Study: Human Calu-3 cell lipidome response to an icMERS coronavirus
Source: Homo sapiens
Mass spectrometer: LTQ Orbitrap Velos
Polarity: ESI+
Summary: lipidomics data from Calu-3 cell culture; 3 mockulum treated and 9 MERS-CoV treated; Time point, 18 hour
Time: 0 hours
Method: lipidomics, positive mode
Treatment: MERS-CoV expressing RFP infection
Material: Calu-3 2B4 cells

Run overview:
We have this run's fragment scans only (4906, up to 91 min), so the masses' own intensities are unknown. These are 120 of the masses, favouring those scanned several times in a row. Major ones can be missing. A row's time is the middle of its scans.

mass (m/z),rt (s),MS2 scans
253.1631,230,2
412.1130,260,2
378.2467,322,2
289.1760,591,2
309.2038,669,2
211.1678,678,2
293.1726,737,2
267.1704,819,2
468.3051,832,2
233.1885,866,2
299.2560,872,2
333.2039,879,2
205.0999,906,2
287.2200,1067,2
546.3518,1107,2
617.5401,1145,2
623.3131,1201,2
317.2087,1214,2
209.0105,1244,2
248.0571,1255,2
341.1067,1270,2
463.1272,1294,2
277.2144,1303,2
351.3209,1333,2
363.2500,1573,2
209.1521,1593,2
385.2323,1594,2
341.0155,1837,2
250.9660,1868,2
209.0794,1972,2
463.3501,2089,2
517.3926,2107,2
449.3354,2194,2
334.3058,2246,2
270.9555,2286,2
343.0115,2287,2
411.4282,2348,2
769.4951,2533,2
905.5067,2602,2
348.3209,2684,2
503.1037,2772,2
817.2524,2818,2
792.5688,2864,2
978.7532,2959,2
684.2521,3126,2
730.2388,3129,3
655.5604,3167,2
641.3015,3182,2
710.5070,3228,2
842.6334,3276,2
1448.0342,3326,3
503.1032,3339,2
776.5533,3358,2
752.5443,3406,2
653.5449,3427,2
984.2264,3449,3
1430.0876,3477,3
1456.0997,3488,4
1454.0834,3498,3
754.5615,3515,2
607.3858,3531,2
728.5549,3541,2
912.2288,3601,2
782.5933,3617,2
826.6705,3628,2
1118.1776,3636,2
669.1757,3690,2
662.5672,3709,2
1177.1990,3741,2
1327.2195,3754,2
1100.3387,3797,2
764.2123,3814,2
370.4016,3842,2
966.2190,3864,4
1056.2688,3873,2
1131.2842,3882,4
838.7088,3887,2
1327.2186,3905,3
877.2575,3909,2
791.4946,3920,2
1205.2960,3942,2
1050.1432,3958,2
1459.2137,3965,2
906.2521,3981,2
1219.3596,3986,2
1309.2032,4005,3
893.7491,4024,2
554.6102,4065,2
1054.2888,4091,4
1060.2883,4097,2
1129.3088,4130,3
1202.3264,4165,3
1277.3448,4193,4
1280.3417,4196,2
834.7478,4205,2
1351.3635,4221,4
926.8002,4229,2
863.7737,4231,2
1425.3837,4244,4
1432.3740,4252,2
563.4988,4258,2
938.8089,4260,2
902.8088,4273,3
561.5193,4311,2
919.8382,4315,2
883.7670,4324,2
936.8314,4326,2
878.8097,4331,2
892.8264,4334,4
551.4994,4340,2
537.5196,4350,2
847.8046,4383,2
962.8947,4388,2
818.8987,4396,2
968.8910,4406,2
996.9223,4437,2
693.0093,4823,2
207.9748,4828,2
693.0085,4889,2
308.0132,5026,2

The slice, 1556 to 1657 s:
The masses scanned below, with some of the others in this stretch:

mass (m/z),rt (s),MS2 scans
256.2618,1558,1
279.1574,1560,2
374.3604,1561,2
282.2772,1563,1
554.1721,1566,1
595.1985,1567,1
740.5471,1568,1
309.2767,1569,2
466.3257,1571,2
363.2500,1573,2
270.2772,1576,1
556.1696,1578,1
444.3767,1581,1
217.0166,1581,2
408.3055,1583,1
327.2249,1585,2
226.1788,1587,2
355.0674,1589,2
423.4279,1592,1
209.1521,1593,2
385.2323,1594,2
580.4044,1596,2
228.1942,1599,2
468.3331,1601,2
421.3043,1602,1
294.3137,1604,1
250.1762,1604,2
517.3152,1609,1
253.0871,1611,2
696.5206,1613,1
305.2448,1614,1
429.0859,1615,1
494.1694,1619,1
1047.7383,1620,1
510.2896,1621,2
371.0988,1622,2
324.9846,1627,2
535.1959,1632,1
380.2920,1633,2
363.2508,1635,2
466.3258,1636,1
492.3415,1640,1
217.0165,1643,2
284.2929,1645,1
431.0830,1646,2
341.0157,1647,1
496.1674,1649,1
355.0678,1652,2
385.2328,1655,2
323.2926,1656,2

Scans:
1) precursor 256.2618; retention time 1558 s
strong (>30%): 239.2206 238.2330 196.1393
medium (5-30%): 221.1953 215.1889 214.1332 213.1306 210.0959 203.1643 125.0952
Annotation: Best ion formula, uncertain: C16H34NO+. A better scan would help confirm this. Much of the strong signal is not assigned to this ion.

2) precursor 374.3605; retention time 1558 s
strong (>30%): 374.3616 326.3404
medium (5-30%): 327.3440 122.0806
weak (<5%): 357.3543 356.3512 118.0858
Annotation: Mass differences fit H2O to 356.3512. Tentatively N,N-bis(2-hydroxyethyl)octadecan-1-amine oxide, CCCCCCCCCCCCCCCCCC[N+]([O-])(CCO)CCO or a related isomer (C22H47NO3, [M+H]+). Likely class: Organonitrogen compounds.
Possible structures for C22H47NO3 [M+H]+ (probability): 38% N,N-bis(2-hydroxyethyl)octadecan-1-amine oxide, CCCCCCCCCCCCCCCCCC[N+]([O-])(CCO)CCO; 62% not listed

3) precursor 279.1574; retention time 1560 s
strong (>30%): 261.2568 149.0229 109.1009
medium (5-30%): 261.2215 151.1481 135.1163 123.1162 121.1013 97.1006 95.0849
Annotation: Likely formula C16H22O4 ([M+H]+, ion C16H23O4+). Likely class: Benzene and substituted derivatives.

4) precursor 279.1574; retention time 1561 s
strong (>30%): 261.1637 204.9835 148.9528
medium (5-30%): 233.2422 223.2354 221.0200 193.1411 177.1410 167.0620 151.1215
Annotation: The ion is C16H23O4+. A better scan would help confirm this. Much of the strong signal is not assigned to this ion.

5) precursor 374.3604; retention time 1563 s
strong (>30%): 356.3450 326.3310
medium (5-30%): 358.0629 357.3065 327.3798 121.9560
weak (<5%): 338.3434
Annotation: Best ion formula, uncertain: C22H48NO3+. A better scan would help confirm this.

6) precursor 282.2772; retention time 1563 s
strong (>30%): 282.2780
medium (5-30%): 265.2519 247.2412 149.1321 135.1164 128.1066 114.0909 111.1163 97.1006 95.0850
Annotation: Mass differences fit NH3 to 265.2519, H2O + NH3 to 247.2412. Tentatively the lipid FA 18:1 amide (C18H35NO, [M+H]+).

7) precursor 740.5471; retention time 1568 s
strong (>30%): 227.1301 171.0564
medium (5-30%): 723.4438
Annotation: The ion is C38H78NO12+. A better scan would help confirm this.

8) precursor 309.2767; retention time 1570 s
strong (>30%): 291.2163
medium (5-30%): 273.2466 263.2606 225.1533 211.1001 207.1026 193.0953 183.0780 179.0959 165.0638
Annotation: The ion is C20H37O2+. A better scan would help confirm this. Much of the strong signal is not assigned to this ion.

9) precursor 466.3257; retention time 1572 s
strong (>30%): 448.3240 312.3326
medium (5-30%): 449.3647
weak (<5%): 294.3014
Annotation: The ion is C23H49NO6P+. A better scan would help confirm this. Much of the strong signal is not assigned to this ion.

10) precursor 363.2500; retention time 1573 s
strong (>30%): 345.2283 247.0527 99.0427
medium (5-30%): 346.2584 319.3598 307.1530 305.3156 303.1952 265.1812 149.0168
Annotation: Best ion formula, uncertain: C22H35O4+. Much of the strong signal is not assigned to this ion.

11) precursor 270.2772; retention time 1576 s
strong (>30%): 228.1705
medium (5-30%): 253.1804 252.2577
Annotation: Best ion formula, uncertain: C17H36NO+. Much of the strong signal is not assigned to this ion.

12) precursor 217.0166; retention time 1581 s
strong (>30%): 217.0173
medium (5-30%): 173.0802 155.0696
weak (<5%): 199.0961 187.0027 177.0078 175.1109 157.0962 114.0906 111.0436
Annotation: Small ions: 111.0436 C6H7O2+.

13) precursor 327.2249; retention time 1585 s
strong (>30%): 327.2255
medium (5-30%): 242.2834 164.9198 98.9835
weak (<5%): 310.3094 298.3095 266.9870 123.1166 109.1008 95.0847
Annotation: Small ions: 123.1166 C9H15+, 109.1008 C8H13+, 95.0847 C7H11+.

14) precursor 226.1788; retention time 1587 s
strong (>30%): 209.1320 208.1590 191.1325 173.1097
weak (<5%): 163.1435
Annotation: The ion is C13H24NO2+. A better scan would help confirm this. Much of the strong signal is not assigned to this ion.

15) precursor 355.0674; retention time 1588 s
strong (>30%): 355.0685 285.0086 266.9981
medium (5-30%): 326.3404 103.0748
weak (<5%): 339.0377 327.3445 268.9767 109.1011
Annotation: Reads as siloxane background ion.

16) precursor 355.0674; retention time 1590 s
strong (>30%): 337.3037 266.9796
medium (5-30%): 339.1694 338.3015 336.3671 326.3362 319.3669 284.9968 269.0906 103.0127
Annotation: Reads as siloxane background ion. A better scan would help confirm this.

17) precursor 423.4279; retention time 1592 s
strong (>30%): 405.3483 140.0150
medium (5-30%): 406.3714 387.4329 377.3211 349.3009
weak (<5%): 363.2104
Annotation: Best ion formula, uncertain: C27H55N2O+. A better scan would help confirm this. Much of the strong signal is not assigned to this ion.

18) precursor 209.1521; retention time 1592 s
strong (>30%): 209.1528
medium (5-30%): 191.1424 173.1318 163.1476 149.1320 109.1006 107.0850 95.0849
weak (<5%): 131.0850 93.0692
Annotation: The ion is C13H21O2+.

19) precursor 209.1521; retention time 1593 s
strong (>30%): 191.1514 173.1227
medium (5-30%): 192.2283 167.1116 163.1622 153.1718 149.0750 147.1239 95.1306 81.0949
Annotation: Best ion formula, uncertain: C13H21O2+. Much of the strong signal is not assigned to this ion.

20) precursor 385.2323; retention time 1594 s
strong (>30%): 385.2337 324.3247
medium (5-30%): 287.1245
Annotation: The ion is C22H34NaO4+.

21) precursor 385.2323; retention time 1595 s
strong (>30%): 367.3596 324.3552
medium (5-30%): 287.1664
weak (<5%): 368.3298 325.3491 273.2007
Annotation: The ion is C22H34NaO4+. A better scan would help confirm this.

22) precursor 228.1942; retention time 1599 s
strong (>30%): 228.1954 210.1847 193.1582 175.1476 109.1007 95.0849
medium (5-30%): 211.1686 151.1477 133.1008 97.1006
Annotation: The ion is C13H26NO2+. Likely class: Fatty Acyls.

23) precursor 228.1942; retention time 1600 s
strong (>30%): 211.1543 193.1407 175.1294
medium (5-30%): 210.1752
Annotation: The ion is C13H26NO2+. A better scan would help confirm this. Much of the strong signal is not assigned to this ion.

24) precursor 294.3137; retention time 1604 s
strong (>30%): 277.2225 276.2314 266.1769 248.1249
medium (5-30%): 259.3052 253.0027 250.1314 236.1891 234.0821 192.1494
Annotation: Best ion formula, uncertain: C20H40N+. This ion alone may not settle the call.

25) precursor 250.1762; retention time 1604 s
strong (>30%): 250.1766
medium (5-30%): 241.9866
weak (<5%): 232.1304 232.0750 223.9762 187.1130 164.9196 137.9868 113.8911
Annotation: The ion is C13H25NNaO2+. This ion alone may not settle the call.

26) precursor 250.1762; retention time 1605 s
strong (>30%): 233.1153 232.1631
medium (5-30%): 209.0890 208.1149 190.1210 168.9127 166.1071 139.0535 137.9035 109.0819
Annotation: The ion is C13H25NNaO2+. This ion alone may not settle the call.

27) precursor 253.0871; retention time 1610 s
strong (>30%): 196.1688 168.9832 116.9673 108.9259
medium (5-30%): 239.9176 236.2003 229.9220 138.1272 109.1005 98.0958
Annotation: Small ions: 109.1005 C8H13+.

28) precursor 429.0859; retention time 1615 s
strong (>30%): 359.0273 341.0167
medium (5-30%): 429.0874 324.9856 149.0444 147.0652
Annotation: Reads as siloxane background ion.

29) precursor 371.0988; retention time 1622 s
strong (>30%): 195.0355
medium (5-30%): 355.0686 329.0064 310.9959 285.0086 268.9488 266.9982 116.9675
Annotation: Reads as siloxane background ion. A better scan would help confirm this.

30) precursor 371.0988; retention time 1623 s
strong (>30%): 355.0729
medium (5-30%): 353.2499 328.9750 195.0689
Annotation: Reads as siloxane background ion. A better scan would help confirm this.

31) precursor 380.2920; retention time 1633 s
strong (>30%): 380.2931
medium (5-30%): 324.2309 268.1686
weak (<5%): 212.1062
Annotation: Likely formula C26H37NO ([M+H]+, ion C26H38NO+).
Possible structures for C26H37NO [M+H]+ (probability): 22% 2-phenyl-N-(2,4,6-tritert-butylphenyl)acetamide, CC(C)(C)c1cc(C(C)(C)C)c(NC(=O)Cc2ccccc2)c(C(C)(C)C)c1; 4% Cc1ccc(C(=O)Nc2c(C(C)(C)C)cc(C(C)(C)C)cc2C(C)(C)C)cc1 (in silico); 74% not listed

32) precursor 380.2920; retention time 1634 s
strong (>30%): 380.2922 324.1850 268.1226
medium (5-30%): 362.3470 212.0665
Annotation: The ion is C26H38NO+. A better scan would help confirm this. Much of the strong signal is not assigned to this ion.

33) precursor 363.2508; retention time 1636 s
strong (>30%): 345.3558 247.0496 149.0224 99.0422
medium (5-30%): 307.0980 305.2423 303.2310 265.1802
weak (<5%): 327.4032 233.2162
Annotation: Best ion formula, uncertain: C22H35O4+. Much of the strong signal is not assigned to this ion.

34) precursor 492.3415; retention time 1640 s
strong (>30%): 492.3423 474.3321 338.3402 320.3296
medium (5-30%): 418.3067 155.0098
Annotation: [M+H]+ of LPE O-20:2, C25H50NO6P.

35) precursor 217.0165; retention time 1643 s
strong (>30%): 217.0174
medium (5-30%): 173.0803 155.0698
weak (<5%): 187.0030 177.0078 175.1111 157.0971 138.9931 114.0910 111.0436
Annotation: Small ions: 111.0436 C6H7O2+.

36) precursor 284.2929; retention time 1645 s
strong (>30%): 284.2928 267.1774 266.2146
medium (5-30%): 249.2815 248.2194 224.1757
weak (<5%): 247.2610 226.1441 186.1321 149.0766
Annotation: Best ion formula, uncertain: C18H38NO+. Much of the strong signal is not assigned to this ion.

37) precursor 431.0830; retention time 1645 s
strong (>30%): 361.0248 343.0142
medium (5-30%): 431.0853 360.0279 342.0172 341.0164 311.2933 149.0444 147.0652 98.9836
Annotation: Reads as metal adduct ion.

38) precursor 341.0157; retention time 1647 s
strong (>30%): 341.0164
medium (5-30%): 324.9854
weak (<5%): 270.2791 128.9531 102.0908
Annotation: Reads as inorganic or metal-containing ion. A better scan would help confirm this.

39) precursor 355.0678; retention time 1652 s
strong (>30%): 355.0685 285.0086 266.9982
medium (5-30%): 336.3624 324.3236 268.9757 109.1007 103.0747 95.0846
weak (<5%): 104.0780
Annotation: Reads as siloxane background ion.

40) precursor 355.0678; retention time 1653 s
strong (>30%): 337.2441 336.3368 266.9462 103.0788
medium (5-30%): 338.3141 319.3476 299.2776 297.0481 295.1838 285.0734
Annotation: Reads as siloxane background ion. A better scan would help confirm this.

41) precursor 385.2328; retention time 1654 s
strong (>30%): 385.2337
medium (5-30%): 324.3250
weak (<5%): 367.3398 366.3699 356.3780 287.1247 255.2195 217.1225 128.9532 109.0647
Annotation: Best ion formula, uncertain: C22H34NaO4+. A better scan would help confirm this.

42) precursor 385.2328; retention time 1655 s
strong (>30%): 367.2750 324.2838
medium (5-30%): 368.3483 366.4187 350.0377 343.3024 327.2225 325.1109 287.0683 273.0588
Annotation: Best ion formula, uncertain: C22H34NaO4+. A better scan would help confirm this.

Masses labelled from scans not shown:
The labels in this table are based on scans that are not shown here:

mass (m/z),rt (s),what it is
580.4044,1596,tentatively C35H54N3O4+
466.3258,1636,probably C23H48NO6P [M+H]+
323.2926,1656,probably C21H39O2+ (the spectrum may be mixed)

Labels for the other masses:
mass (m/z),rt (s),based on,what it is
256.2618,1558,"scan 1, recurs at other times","tentatively C16H34NO+ (the spectrum may be mixed) (perhaps background, or a peak's tail)"
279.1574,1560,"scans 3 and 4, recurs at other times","probably C16H22O4 [M+H]+ (perhaps background, or a peak's tail)"
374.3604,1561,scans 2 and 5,"tentatively N,N-bis(2-hydroxyethyl)octadecan-1-amine oxide or an isomer, C22H47NO3 [M+H]+, usually a lab contaminant"
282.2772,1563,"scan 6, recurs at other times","tentatively FA 18:1 amide, C18H35NO [M+H]+, usually a lab contaminant (perhaps background, or a peak's tail)"
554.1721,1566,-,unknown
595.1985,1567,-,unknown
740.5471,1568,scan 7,probably C38H78NO12+
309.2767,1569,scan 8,probably C20H37O2+ (the spectrum may be mixed)
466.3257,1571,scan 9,probably C23H49NO6P+ (the spectrum may be mixed)
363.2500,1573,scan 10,tentatively C22H35O4+ (the spectrum may be mixed)
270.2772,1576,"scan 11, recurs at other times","tentatively C17H36NO+ (the spectrum may be mixed) (perhaps background, or a peak's tail)"
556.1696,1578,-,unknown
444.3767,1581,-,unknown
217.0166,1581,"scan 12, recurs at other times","unknown (perhaps background, or a peak's tail)"
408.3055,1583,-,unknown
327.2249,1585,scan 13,unknown
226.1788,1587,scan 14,probably C13H24NO2+ (the spectrum may be mixed)
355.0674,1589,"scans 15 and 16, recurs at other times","probably a siloxane background ion (perhaps background, or a peak's tail)"
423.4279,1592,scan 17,tentatively C27H55N2O+ (the spectrum may be mixed)
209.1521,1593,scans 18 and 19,C13H21O2+
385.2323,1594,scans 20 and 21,probably C22H34NaO4+
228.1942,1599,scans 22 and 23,C13H26NO2+
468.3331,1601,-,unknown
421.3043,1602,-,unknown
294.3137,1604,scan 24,tentatively C20H40N+
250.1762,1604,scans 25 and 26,probably C13H25NNaO2+
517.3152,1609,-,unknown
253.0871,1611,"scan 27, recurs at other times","unknown (perhaps background, or a peak's tail)"
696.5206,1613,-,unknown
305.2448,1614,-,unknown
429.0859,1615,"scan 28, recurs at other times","probably a siloxane background ion (perhaps background, or a peak's tail)"
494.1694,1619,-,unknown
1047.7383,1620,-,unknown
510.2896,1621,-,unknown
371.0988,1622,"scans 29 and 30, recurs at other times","probably a siloxane background ion (perhaps background, or a peak's tail)"
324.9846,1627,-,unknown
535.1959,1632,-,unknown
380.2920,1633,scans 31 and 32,probably C26H37NO [M+H]+
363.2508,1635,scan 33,tentatively C22H35O4+ (the spectrum may be mixed)
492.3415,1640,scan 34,"LPE O-20:2, C25H50NO6P [M+H]+"
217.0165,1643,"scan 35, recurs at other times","unknown (perhaps background, or a peak's tail)"
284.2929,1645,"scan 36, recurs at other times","tentatively C18H38NO+ (the spectrum may be mixed) (perhaps background, or a peak's tail)"
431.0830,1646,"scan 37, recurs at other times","probably a metal adduct ion (perhaps background, or a peak's tail)"
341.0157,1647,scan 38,probably an inorganic or metal-containing ion
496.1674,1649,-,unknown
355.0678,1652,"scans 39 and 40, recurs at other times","probably a siloxane background ion (perhaps background, or a peak's tail)"
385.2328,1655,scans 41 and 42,tentatively C22H34NaO4+